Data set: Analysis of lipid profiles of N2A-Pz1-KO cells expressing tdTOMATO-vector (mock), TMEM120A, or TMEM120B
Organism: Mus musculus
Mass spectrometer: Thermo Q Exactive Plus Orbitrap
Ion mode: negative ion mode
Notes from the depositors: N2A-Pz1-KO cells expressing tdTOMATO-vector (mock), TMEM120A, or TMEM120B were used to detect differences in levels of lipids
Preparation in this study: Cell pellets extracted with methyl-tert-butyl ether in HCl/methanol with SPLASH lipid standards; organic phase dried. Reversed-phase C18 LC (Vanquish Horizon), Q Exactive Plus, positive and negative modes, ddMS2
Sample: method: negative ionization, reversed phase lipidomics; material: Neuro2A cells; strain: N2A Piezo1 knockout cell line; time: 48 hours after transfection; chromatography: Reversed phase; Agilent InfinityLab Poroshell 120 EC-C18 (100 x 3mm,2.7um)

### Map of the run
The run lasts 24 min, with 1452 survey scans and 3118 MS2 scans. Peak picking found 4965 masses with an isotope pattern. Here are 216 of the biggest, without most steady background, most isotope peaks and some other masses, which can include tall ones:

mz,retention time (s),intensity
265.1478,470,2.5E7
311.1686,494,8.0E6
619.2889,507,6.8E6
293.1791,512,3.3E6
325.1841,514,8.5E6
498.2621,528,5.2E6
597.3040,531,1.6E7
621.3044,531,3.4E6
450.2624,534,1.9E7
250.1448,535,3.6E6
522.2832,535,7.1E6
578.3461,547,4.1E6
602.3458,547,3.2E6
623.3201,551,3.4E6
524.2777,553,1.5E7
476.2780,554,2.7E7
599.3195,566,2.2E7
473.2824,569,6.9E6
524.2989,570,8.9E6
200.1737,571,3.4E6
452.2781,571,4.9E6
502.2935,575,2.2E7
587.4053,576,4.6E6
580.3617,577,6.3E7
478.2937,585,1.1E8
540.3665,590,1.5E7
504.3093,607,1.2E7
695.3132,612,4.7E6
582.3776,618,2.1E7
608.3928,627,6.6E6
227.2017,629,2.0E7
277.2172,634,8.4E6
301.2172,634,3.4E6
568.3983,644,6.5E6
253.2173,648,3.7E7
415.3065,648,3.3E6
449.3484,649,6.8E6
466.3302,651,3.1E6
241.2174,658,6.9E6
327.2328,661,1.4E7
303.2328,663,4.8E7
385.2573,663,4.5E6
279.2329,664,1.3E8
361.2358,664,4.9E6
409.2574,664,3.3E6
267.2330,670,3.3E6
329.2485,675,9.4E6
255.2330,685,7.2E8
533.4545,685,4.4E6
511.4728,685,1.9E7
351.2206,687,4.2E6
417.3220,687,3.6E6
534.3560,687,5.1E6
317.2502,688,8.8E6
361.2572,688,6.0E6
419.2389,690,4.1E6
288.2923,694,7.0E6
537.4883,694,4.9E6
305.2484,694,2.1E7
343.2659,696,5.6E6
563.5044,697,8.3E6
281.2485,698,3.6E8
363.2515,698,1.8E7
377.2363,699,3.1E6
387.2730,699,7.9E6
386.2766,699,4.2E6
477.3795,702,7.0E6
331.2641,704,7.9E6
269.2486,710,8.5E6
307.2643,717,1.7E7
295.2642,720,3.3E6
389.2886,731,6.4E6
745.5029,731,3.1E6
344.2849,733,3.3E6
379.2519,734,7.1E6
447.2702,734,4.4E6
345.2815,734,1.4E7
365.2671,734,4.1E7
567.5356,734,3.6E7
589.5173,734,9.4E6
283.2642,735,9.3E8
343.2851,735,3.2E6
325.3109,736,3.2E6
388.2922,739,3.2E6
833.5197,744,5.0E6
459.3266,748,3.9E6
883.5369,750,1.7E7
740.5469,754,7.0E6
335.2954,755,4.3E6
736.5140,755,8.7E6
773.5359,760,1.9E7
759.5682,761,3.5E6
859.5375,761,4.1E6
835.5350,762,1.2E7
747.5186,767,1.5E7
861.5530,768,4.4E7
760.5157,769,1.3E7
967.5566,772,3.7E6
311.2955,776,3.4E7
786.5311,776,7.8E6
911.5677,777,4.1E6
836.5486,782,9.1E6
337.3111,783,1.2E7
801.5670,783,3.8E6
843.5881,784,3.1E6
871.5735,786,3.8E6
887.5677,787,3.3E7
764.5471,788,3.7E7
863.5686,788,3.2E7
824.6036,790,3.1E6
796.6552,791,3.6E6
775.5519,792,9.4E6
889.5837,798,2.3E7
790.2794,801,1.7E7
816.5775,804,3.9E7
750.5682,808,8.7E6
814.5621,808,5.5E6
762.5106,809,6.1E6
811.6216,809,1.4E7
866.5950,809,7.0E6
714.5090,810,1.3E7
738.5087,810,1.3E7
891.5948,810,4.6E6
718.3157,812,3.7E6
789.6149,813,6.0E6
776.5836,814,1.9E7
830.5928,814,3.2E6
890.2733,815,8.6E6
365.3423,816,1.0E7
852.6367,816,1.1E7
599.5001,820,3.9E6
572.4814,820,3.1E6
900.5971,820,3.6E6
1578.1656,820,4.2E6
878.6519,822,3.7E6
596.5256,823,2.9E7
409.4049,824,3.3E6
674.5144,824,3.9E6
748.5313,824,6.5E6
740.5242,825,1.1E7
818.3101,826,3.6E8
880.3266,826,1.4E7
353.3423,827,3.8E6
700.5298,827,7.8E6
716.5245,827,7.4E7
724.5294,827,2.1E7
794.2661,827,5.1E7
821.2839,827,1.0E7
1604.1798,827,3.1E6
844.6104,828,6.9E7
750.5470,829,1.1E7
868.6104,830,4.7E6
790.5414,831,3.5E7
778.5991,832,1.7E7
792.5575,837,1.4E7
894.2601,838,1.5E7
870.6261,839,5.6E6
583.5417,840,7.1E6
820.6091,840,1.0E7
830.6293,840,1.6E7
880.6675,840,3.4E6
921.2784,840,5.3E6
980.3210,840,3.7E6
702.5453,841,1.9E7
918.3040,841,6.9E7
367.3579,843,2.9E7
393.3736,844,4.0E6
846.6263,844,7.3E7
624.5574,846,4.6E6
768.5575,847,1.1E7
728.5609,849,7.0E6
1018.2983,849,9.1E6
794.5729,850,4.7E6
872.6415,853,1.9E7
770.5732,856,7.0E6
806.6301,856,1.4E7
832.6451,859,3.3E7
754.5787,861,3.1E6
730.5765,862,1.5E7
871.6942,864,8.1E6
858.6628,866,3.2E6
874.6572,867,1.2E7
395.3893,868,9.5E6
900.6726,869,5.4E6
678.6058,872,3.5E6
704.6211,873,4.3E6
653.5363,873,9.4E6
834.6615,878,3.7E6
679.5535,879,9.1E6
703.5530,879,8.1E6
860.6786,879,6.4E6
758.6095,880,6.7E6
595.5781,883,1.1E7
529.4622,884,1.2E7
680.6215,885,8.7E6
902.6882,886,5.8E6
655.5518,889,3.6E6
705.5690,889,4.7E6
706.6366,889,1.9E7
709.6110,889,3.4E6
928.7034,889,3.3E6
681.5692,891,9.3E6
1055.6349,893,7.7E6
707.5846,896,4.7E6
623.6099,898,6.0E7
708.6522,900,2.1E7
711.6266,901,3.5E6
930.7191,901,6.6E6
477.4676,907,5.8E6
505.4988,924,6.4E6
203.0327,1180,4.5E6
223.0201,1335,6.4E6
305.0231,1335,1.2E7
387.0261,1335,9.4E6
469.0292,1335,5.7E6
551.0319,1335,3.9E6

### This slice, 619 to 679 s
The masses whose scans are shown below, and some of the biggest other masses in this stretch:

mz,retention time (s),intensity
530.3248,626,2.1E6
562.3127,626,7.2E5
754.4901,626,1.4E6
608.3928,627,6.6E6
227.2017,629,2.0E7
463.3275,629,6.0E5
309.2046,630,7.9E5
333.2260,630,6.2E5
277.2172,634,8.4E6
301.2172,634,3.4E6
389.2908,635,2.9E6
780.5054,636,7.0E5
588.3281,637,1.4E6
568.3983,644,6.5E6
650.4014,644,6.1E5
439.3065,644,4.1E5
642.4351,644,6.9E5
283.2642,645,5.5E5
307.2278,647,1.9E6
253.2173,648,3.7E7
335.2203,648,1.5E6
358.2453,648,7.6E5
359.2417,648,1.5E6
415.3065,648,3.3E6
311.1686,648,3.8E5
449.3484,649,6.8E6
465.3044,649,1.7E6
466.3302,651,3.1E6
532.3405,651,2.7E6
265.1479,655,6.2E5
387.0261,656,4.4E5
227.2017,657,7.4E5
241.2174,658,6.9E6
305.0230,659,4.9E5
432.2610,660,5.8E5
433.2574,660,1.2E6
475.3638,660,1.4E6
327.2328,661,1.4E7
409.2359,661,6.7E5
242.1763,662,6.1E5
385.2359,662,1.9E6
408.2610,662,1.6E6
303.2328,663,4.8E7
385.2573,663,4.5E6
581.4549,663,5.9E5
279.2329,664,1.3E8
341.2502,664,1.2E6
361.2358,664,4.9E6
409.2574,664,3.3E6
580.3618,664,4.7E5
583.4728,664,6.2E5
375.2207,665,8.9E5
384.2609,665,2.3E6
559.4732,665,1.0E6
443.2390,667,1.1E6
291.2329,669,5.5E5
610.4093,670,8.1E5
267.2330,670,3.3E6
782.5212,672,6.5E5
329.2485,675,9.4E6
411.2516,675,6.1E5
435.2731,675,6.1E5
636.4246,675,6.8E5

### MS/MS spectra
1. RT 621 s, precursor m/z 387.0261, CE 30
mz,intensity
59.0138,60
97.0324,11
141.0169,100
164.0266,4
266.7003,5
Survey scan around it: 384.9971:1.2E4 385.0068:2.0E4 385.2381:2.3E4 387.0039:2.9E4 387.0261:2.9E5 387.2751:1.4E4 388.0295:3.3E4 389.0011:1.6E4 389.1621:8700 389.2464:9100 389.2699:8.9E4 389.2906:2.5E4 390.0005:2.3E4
Reads as salt cluster ion (C10H15O10Na4-). Estimated probability 0.85.

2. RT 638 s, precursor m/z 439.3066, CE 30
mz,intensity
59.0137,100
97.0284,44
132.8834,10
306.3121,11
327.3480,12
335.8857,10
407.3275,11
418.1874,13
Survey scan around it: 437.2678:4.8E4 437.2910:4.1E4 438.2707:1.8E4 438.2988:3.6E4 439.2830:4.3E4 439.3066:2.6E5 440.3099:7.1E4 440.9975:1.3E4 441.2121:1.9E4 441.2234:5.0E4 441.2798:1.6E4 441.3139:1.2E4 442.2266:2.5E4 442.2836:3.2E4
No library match. Ranked ion formulas (unconfirmed): C25H43O6- 0.72. If right, neutral C25H44O6, [M-H]-. Assuming C25H43O6-: assigned product ions: 97.0284 C5H5O2-, 59.0137 C2H3O2-.

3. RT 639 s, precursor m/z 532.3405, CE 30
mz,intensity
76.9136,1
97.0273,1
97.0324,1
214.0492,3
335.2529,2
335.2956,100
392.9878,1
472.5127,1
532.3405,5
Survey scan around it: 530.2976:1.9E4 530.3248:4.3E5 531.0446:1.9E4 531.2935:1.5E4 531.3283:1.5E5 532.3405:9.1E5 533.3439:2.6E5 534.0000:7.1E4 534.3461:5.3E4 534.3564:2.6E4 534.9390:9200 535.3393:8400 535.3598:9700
Lipid: LPE 22:2 (C27H52NO7P, [M-H]-).
Fragment ions:
- m/z 532.3405 C27H51NO7P- precursor
- m/z 335.2956 C22H39O2- (loss of C5H12NO5P)

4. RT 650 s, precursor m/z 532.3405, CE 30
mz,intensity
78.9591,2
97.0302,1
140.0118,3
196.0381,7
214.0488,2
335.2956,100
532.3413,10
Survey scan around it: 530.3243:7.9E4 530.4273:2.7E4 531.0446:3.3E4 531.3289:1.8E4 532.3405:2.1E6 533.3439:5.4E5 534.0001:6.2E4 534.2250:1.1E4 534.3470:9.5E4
Lipid: LPE 22:2 (C27H52NO7P, [M-H]-).
Fragment ions:
- m/z 532.3413 C27H51NO7P- precursor
- m/z 335.2956 C22H39O2- (loss of C5H12NO5P)
- m/z 196.0381 C5H11NO5P-

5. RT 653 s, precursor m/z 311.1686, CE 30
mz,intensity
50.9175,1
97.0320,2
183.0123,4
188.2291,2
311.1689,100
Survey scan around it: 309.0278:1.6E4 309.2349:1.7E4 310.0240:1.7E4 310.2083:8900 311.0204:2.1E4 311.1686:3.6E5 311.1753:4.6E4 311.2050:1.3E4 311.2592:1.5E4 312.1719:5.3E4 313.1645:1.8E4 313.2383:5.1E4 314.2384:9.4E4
Tentative composition C17H27O3S-.

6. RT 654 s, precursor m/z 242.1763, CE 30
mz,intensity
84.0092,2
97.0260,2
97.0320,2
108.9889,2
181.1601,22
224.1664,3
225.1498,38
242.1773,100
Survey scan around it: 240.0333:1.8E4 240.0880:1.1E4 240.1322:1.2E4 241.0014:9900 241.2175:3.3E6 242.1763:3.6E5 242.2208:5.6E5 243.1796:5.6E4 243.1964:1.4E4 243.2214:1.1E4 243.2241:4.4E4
C13H24NO3-; most likely C13H25NO3 as [M-H]-. No structure assigned. Estimated probability 0.99. Likely class: Fatty Acyls.
Structure candidates for C13H25NO3 [M-H]-, most likely first:
- 17% 13-amino-13-oxotridecanoic acid, NC(=O)CCCCCCCCCCCC(=O)O (in silico)
- 83% other
Fragment ions:
- m/z 242.1773 C13H24NO3- precursor
- m/z 225.1498 C13H21O3- (loss of NH3)
- m/z 224.1664 C13H22NO2- (loss of H2O)
- m/z 181.1601 C12H21O- (loss of CH3NO2)
- m/z 84.0092 C3H2NO2- (loss of C10H22O)

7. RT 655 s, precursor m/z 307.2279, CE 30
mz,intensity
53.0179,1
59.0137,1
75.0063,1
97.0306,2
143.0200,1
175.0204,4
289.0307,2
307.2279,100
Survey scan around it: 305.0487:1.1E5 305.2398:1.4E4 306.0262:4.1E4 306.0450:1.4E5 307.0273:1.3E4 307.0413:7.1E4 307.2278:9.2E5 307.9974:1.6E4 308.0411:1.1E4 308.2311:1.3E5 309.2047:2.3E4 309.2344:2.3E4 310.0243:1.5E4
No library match. Formula: undetermined. Small ions: 97.0306 C5H5O2-, 59.0137 C2H3O2-.

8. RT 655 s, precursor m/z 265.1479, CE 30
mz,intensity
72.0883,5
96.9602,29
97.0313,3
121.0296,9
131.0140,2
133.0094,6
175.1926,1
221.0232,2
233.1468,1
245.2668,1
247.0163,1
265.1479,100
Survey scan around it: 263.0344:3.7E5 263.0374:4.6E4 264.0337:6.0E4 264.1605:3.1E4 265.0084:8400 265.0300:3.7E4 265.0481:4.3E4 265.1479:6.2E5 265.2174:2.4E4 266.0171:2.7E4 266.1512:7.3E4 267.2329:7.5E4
Tentatively Dodecyl sulfate, CCCCCCCCCCCCOS(=O)(=O)O or a related isomer (C12H26O4S, [M-H]-). This spectrum alone may not be enough to confirm it. Estimated probability 0.50.
Fragment ions:
- m/z 265.1479 C12H25O4S- precursor
- m/z 96.9602 HO4S- (loss of C12H24)

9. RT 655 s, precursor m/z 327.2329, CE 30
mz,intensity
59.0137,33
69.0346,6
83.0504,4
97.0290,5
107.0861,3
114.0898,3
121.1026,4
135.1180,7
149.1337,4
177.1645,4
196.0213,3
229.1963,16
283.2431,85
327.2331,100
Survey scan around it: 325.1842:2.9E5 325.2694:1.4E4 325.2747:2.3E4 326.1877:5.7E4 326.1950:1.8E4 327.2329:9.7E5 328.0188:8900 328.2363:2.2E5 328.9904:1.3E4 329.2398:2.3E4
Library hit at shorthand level: FA 22:6 | C22H32O2 | [M-H]-. Class: fatty acid.
Fragment ions:
- m/z 327.2331 C22H31O2- precursor
- m/z 283.2431 C21H31- (loss of CO2)
- m/z 229.1963 C17H25- (loss of C5H6O2)
- m/z 177.1645 C13H21- (loss of C9H10O2)
- m/z 149.1337 C11H17- (loss of C11H14O2)
- m/z 135.1180 C10H15- (loss of C12H16O2)
- m/z 121.1026 C9H13-
- m/z 107.0861 C8H11-
- m/z 83.0504 C5H7O-
- m/z 69.0346 C4H5O-
- m/z 59.0137 C2H3O2-

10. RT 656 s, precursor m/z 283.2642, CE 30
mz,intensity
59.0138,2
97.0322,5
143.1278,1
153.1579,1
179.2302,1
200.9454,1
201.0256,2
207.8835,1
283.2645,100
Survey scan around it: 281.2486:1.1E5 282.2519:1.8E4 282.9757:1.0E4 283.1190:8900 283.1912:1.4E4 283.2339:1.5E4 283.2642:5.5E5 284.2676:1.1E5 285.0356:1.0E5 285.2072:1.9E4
C18H35O2-; most likely C18H36O2 as [M-H]-. No structure assigned.

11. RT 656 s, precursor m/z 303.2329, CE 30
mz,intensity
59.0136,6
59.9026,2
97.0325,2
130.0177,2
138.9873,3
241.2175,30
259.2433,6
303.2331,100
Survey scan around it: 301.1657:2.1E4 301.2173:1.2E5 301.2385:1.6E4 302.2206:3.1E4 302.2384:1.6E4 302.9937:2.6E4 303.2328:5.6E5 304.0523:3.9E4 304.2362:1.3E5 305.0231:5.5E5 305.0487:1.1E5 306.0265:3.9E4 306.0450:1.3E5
Composition C20H31O2-; not identified further.

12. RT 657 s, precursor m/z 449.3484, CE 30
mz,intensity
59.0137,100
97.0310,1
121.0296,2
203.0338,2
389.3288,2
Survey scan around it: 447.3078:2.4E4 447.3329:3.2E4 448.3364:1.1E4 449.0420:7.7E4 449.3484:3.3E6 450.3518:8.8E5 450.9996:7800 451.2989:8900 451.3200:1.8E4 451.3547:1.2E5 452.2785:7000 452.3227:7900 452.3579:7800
Formula C24H50O7 ([M-H]-), rings plus double bonds: 0. No structure assigned.
Fragment ions:
- m/z 59.0137 C2H3O2-

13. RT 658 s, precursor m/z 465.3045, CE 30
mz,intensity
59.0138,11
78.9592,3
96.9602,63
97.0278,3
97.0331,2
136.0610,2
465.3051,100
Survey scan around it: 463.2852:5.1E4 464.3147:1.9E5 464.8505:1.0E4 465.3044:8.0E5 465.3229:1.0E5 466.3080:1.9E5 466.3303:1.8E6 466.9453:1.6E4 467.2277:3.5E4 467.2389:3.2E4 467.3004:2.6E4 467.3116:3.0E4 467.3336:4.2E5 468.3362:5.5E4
Likely cholesterol sulfate, CC(C)CCCC(C)C1CCC2C3CC=C4CC(OS(=O)(=O)O)CCC4(C)C3CCC12C or a close isomer (C27H46O4S, [M-H]-). Estimated probability 0.75. Likely class: Steroids and steroid derivatives. This scan alone may not settle the call.
Structure candidates for C27H46O4S [M-H]-, most likely first:
- 45% cholesterol sulfate, CC(C)CCCC(C)C1CCC2C3CC=C4CC(OS(=O)(=O)O)CCC4(C)C3CCC12C
- 10% CC(CCC(C)(C)C)C1CCC2C3CC=C4CC(OS(=O)(=O)O)CCC4(C)C3CCC12C
- 3% CC(C)CCCC(C)C1CC2C3CC=C4CC(OS(=O)(=O)O)CCC4(C)C3CCC2(C)C1
- 42% other
Fragment ions:
- m/z 465.3051 C27H45O4S- precursor
- m/z 96.9602 HO4S-
- m/z 59.0138 C2H3O2-

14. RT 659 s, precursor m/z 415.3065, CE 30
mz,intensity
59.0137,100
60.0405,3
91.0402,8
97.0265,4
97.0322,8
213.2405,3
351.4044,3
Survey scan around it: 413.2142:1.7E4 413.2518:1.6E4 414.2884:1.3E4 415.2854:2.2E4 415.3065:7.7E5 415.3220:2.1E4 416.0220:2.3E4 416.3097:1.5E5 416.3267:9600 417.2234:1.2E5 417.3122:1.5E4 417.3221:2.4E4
Tentative composition C23H43O6-. Estimated probability 0.72.
Fragment ions:
- m/z 91.0402 C3H7O3-
- m/z 59.0137 C2H3O2-

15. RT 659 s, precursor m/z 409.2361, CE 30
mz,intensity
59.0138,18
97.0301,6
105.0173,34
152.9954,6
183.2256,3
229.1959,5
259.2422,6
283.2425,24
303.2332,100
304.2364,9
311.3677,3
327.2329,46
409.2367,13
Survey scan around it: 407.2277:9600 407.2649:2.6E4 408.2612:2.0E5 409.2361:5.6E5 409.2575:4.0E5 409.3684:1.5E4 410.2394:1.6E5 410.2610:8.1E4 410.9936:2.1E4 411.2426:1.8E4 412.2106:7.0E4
Elutes with scan 9, and the two masses fit one molecule, C22H32O2, as [M-H]- there and [M-H+CH3COONa]- here. Without that clue: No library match. Formula: undetermined. Small ions: 97.0301 C5H5O2-, 59.0138 C2H3O2-.

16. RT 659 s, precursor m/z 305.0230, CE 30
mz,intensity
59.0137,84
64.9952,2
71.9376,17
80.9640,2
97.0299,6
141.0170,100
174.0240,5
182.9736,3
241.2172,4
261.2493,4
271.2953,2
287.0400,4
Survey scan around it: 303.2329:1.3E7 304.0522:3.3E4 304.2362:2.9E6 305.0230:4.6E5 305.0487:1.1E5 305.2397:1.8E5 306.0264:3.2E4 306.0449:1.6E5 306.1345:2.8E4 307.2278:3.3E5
Reads as salt cluster ion (C8H12O8Na3-). Estimated probability 0.96.

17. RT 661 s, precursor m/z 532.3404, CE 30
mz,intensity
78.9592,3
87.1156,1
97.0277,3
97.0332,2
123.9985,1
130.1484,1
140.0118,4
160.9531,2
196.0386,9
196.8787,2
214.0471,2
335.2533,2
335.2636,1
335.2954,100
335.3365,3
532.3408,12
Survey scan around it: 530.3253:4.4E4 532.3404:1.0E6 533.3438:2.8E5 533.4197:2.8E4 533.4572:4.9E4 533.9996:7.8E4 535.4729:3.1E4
lysophosphatidylethanolamine; LPE 22:2; C27H52NO7P; [M-H]-.
Fragment ions:
- m/z 532.3408 C27H51NO7P- precursor
- m/z 335.2954 C22H39O2- (loss of C5H12NO5P)
- m/z 196.0386 C5H11NO5P-

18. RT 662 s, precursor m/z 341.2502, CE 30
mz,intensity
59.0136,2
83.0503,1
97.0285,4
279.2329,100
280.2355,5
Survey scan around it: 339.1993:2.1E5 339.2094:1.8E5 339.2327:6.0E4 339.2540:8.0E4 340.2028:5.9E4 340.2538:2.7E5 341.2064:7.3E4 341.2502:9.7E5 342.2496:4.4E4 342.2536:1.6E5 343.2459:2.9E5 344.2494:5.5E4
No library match. Ranked ion formulas (unconfirmed): C23H33O2- 0.80. If right, neutral C23H34O2, [M-H]-.

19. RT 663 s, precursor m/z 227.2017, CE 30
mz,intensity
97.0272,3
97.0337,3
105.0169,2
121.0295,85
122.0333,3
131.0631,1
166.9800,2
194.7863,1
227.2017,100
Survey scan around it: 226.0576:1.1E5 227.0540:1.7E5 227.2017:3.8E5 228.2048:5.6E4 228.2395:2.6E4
C14H27O2-; most likely C14H28O2 as [M-H]-. No structure assigned.

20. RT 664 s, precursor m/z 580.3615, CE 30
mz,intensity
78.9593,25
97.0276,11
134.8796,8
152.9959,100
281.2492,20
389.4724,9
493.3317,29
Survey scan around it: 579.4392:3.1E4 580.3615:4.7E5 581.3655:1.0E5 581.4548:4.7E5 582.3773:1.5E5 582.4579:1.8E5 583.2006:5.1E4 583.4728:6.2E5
Probably LPS 22:0, C28H56NO9P, as [M-H]-. Estimated probability 0.79.
Fragment ions:
- m/z 493.3317 C25H50O7P- (loss of C3H5NO2)
- m/z 281.2492 C18H33O2-
- m/z 152.9959 C3H6O5P-
- m/z 78.9593 O3P-

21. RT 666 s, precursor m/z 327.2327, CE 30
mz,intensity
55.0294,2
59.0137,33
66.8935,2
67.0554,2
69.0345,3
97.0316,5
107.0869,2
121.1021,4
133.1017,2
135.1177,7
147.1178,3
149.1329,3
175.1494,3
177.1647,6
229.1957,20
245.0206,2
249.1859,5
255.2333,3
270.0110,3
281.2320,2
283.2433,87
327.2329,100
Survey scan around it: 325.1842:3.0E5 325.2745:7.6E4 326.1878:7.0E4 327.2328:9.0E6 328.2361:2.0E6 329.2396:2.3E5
Level 3: C22H32O2 | [M-H]- | FA 22:6 or isomer. Belongs to fatty acid.
Fragment ions:
- m/z 327.2329 C22H31O2- precursor
- m/z 283.2433 C21H31- (loss of CO2)
- m/z 249.1859 C16H25O2- (loss of C6H6)
- m/z 229.1957 C17H25- (loss of C5H6O2)
- m/z 177.1647 C13H21- (loss of C9H10O2)
- m/z 175.1494 C13H19- (loss of C9H12O2)
- m/z 149.1329 C11H17- (loss of C11H14O2)
- m/z 147.1178 C11H15- (loss of C11H16O2)
- m/z 135.1177 C10H15- (loss of C12H16O2)
- m/z 133.1017 C10H13- (loss of C12H18O2)
- m/z 121.1021 C9H13-
- m/z 107.0869 C8H11-
- m/z 69.0345 C4H5O-
- m/z 59.0137 C2H3O2-

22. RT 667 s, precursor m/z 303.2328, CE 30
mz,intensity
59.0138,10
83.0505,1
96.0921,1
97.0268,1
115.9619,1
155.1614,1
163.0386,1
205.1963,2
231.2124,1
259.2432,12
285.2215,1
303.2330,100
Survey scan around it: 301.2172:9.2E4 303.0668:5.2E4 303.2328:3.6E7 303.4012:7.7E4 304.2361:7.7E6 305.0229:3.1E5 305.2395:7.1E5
C20H31O2-; most likely C20H32O2 as [M-H]-. No structure assigned. Estimated probability 0.97. Likely class: Fatty Acyls.
Fragment ions:
- m/z 303.2330 C20H31O2- precursor
- m/z 285.2215 C20H29O- (loss of H2O)
- m/z 259.2432 C19H31- (loss of CO2)
- m/z 231.2124 C17H27- (loss of C3H4O2)
- m/z 205.1963 C15H25- (loss of C5H6O2)
- m/z 83.0505 C5H7O-
- m/z 59.0138 C2H3O2-

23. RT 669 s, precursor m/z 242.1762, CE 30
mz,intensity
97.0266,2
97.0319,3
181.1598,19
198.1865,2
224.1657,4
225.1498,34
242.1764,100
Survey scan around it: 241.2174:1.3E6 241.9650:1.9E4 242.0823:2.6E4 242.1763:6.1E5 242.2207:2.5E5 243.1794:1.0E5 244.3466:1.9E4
C13H24NO3-; most likely C13H25NO3 as [M-H]-. No structure assigned. Estimated probability 1.00. Likely class: Fatty Acyls.
Structure candidates for C13H25NO3 [M-H]-, most likely first:
- 17% 13-amino-13-oxotridecanoic acid, NC(=O)CCCCCCCCCCCC(=O)O (in silico)
- 83% other
Fragment ions:
- m/z 242.1764 C13H24NO3- precursor
- m/z 225.1498 C13H21O3- (loss of NH3)
- m/z 224.1657 C13H22NO2- (loss of H2O)
- m/z 198.1865 C12H24NO- (loss of CO2)
- m/z 181.1598 C12H21O- (loss of CH3NO2)

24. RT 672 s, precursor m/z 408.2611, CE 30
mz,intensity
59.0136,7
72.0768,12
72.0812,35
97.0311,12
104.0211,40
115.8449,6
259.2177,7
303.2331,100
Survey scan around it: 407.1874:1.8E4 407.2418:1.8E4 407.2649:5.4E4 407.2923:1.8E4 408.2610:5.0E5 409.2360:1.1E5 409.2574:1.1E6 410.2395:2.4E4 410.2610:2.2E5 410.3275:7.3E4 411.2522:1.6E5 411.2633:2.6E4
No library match. Formula: undetermined. Small ions: 72.0812 C4H10N-, 59.0136 C2H3O2-.

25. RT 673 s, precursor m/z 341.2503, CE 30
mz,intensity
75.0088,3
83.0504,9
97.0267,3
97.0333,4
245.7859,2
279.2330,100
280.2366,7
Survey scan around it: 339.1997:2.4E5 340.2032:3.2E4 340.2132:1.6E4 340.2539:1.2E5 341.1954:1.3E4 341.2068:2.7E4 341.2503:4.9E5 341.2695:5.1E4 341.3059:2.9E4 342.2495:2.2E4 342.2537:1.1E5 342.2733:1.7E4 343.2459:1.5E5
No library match. Ranked ion formulas (unconfirmed): C23H33O2- 0.50. If right, neutral C23H34O2, [M-H]-.

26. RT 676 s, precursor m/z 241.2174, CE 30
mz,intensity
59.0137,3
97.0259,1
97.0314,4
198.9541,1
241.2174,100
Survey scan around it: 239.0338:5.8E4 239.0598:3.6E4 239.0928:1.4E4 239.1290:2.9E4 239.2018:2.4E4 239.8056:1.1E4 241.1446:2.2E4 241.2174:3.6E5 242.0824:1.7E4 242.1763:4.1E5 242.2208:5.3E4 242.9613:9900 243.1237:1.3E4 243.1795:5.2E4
Tentative composition C15H29O2-.

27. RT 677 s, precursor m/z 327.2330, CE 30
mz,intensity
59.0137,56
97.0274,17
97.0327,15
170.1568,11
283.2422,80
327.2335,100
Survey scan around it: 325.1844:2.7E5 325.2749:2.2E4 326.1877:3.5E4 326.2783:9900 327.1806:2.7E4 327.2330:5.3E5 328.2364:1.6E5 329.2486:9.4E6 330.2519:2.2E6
Tentatively the lipid FA 22:6 (C22H32O2, [M-H]-). Estimated probability 0.53.
Fragment ions:
- m/z 327.2335 C22H31O2- precursor
- m/z 283.2422 C21H31- (loss of CO2)
- m/z 59.0137 C2H3O2-

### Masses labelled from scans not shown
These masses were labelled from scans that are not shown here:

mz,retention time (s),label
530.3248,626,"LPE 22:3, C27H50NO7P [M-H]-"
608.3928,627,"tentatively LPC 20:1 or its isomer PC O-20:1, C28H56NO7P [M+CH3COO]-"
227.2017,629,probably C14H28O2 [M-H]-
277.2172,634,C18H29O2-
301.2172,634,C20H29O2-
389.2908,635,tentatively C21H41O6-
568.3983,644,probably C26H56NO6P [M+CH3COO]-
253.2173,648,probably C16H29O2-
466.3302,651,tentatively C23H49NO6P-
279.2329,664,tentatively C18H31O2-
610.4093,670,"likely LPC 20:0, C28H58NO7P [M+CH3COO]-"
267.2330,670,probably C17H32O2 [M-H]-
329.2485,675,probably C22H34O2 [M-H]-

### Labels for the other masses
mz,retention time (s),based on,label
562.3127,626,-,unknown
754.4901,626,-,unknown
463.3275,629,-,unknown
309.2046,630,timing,probably [M-H+CH3COONa]- of the molecule that gives 227.2017 (C14H28O2)
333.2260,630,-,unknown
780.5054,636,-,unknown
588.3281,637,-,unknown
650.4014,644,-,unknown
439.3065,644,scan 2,unknown
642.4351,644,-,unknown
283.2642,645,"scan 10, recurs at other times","probably C18H36O2 [M-H]- (perhaps background, or a peak's tail)"
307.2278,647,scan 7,unknown
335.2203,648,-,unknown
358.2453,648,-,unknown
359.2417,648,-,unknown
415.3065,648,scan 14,tentatively C23H43O6-
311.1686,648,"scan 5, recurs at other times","tentatively C17H27O3S- (perhaps background, or a peak's tail)"
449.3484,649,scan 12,probably C24H50O7 [M-H]-
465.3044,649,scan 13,"likely cholesterol sulfate or an isomer, C27H46O4S [M-H]-"
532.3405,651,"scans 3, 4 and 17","LPE 22:2, C27H52NO7P [M-H]-"
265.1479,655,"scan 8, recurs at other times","tentatively Dodecyl sulfate or an isomer, C12H26O4S [M-H]-, usually a lab contaminant (perhaps background, or a peak's tail)"
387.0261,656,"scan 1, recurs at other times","probably a salt cluster ion (perhaps background, or a peak's tail)"
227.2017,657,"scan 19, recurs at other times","probably C14H28O2 [M-H]- (perhaps background, or a peak's tail)"
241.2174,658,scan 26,tentatively C15H29O2-
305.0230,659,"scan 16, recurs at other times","probably a salt cluster ion (perhaps background, or a peak's tail)"
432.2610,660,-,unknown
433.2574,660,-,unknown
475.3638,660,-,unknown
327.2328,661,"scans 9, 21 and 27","putatively FA 22:6, C22H32O2 [M-H]-"
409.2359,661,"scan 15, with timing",probably [M-H+CH3COONa]- of the molecule that gives 327.2328 (putatively FA 22:6)
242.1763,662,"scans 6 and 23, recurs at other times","probably C13H25NO3 [M-H]- (perhaps background, or a peak's tail)"
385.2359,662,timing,probably [M-H+CH3COONa]- of the molecule that gives 303.2328 (C20H32O2)
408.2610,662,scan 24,unknown
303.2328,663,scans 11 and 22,probably C20H32O2 [M-H]-
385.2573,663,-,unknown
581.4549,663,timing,probably [2M+Na-2H]- of the molecule that gives 279.2329 (tentatively C18H32O2)
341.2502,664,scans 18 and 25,unknown
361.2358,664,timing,probably [M-H+CH3COONa]- of the molecule that gives 279.2329 (tentatively C18H32O2)
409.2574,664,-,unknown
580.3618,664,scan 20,"likely LPS 22:0, C28H56NO9P [M-H]-"
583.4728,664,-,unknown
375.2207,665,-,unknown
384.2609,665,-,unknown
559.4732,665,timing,probably [2M-H]- of the molecule that gives 279.2329 (tentatively C18H32O2)
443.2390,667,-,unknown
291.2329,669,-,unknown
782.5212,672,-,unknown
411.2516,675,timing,probably [M-H+CH3COONa]- of the molecule that gives 329.2485 (C22H34O2)
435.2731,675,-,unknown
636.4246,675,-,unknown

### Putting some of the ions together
- At 629 s, 2 masses probably come from one molecule, C14H28O2: 227.2017 [M-H]- and 309.2046 [M-H+CH3COONa]-.
- At 661 s, 2 masses probably come from one molecule, putatively FA 22:6 (C22H32O2): 327.2328 [M-H]- and 409.2359 [M-H+CH3COONa]-.
- At 663 s, 2 masses probably come from one molecule, C20H32O2: 303.2328 [M-H]- and 385.2359 [M-H+CH3COONa]-.
- At 664 s, 4 masses probably come from one molecule, C18H32O2: 279.2329 [M-H]-, 361.2358 [M-H+CH3COONa]-, 559.4732 [2M-H]- and 581.4549 [2M+Na-2H]-.
- At 675 s, 2 masses probably come from one molecule, C22H34O2: 329.2485 [M-H]- and 411.2516 [M-H+CH3COONa]-.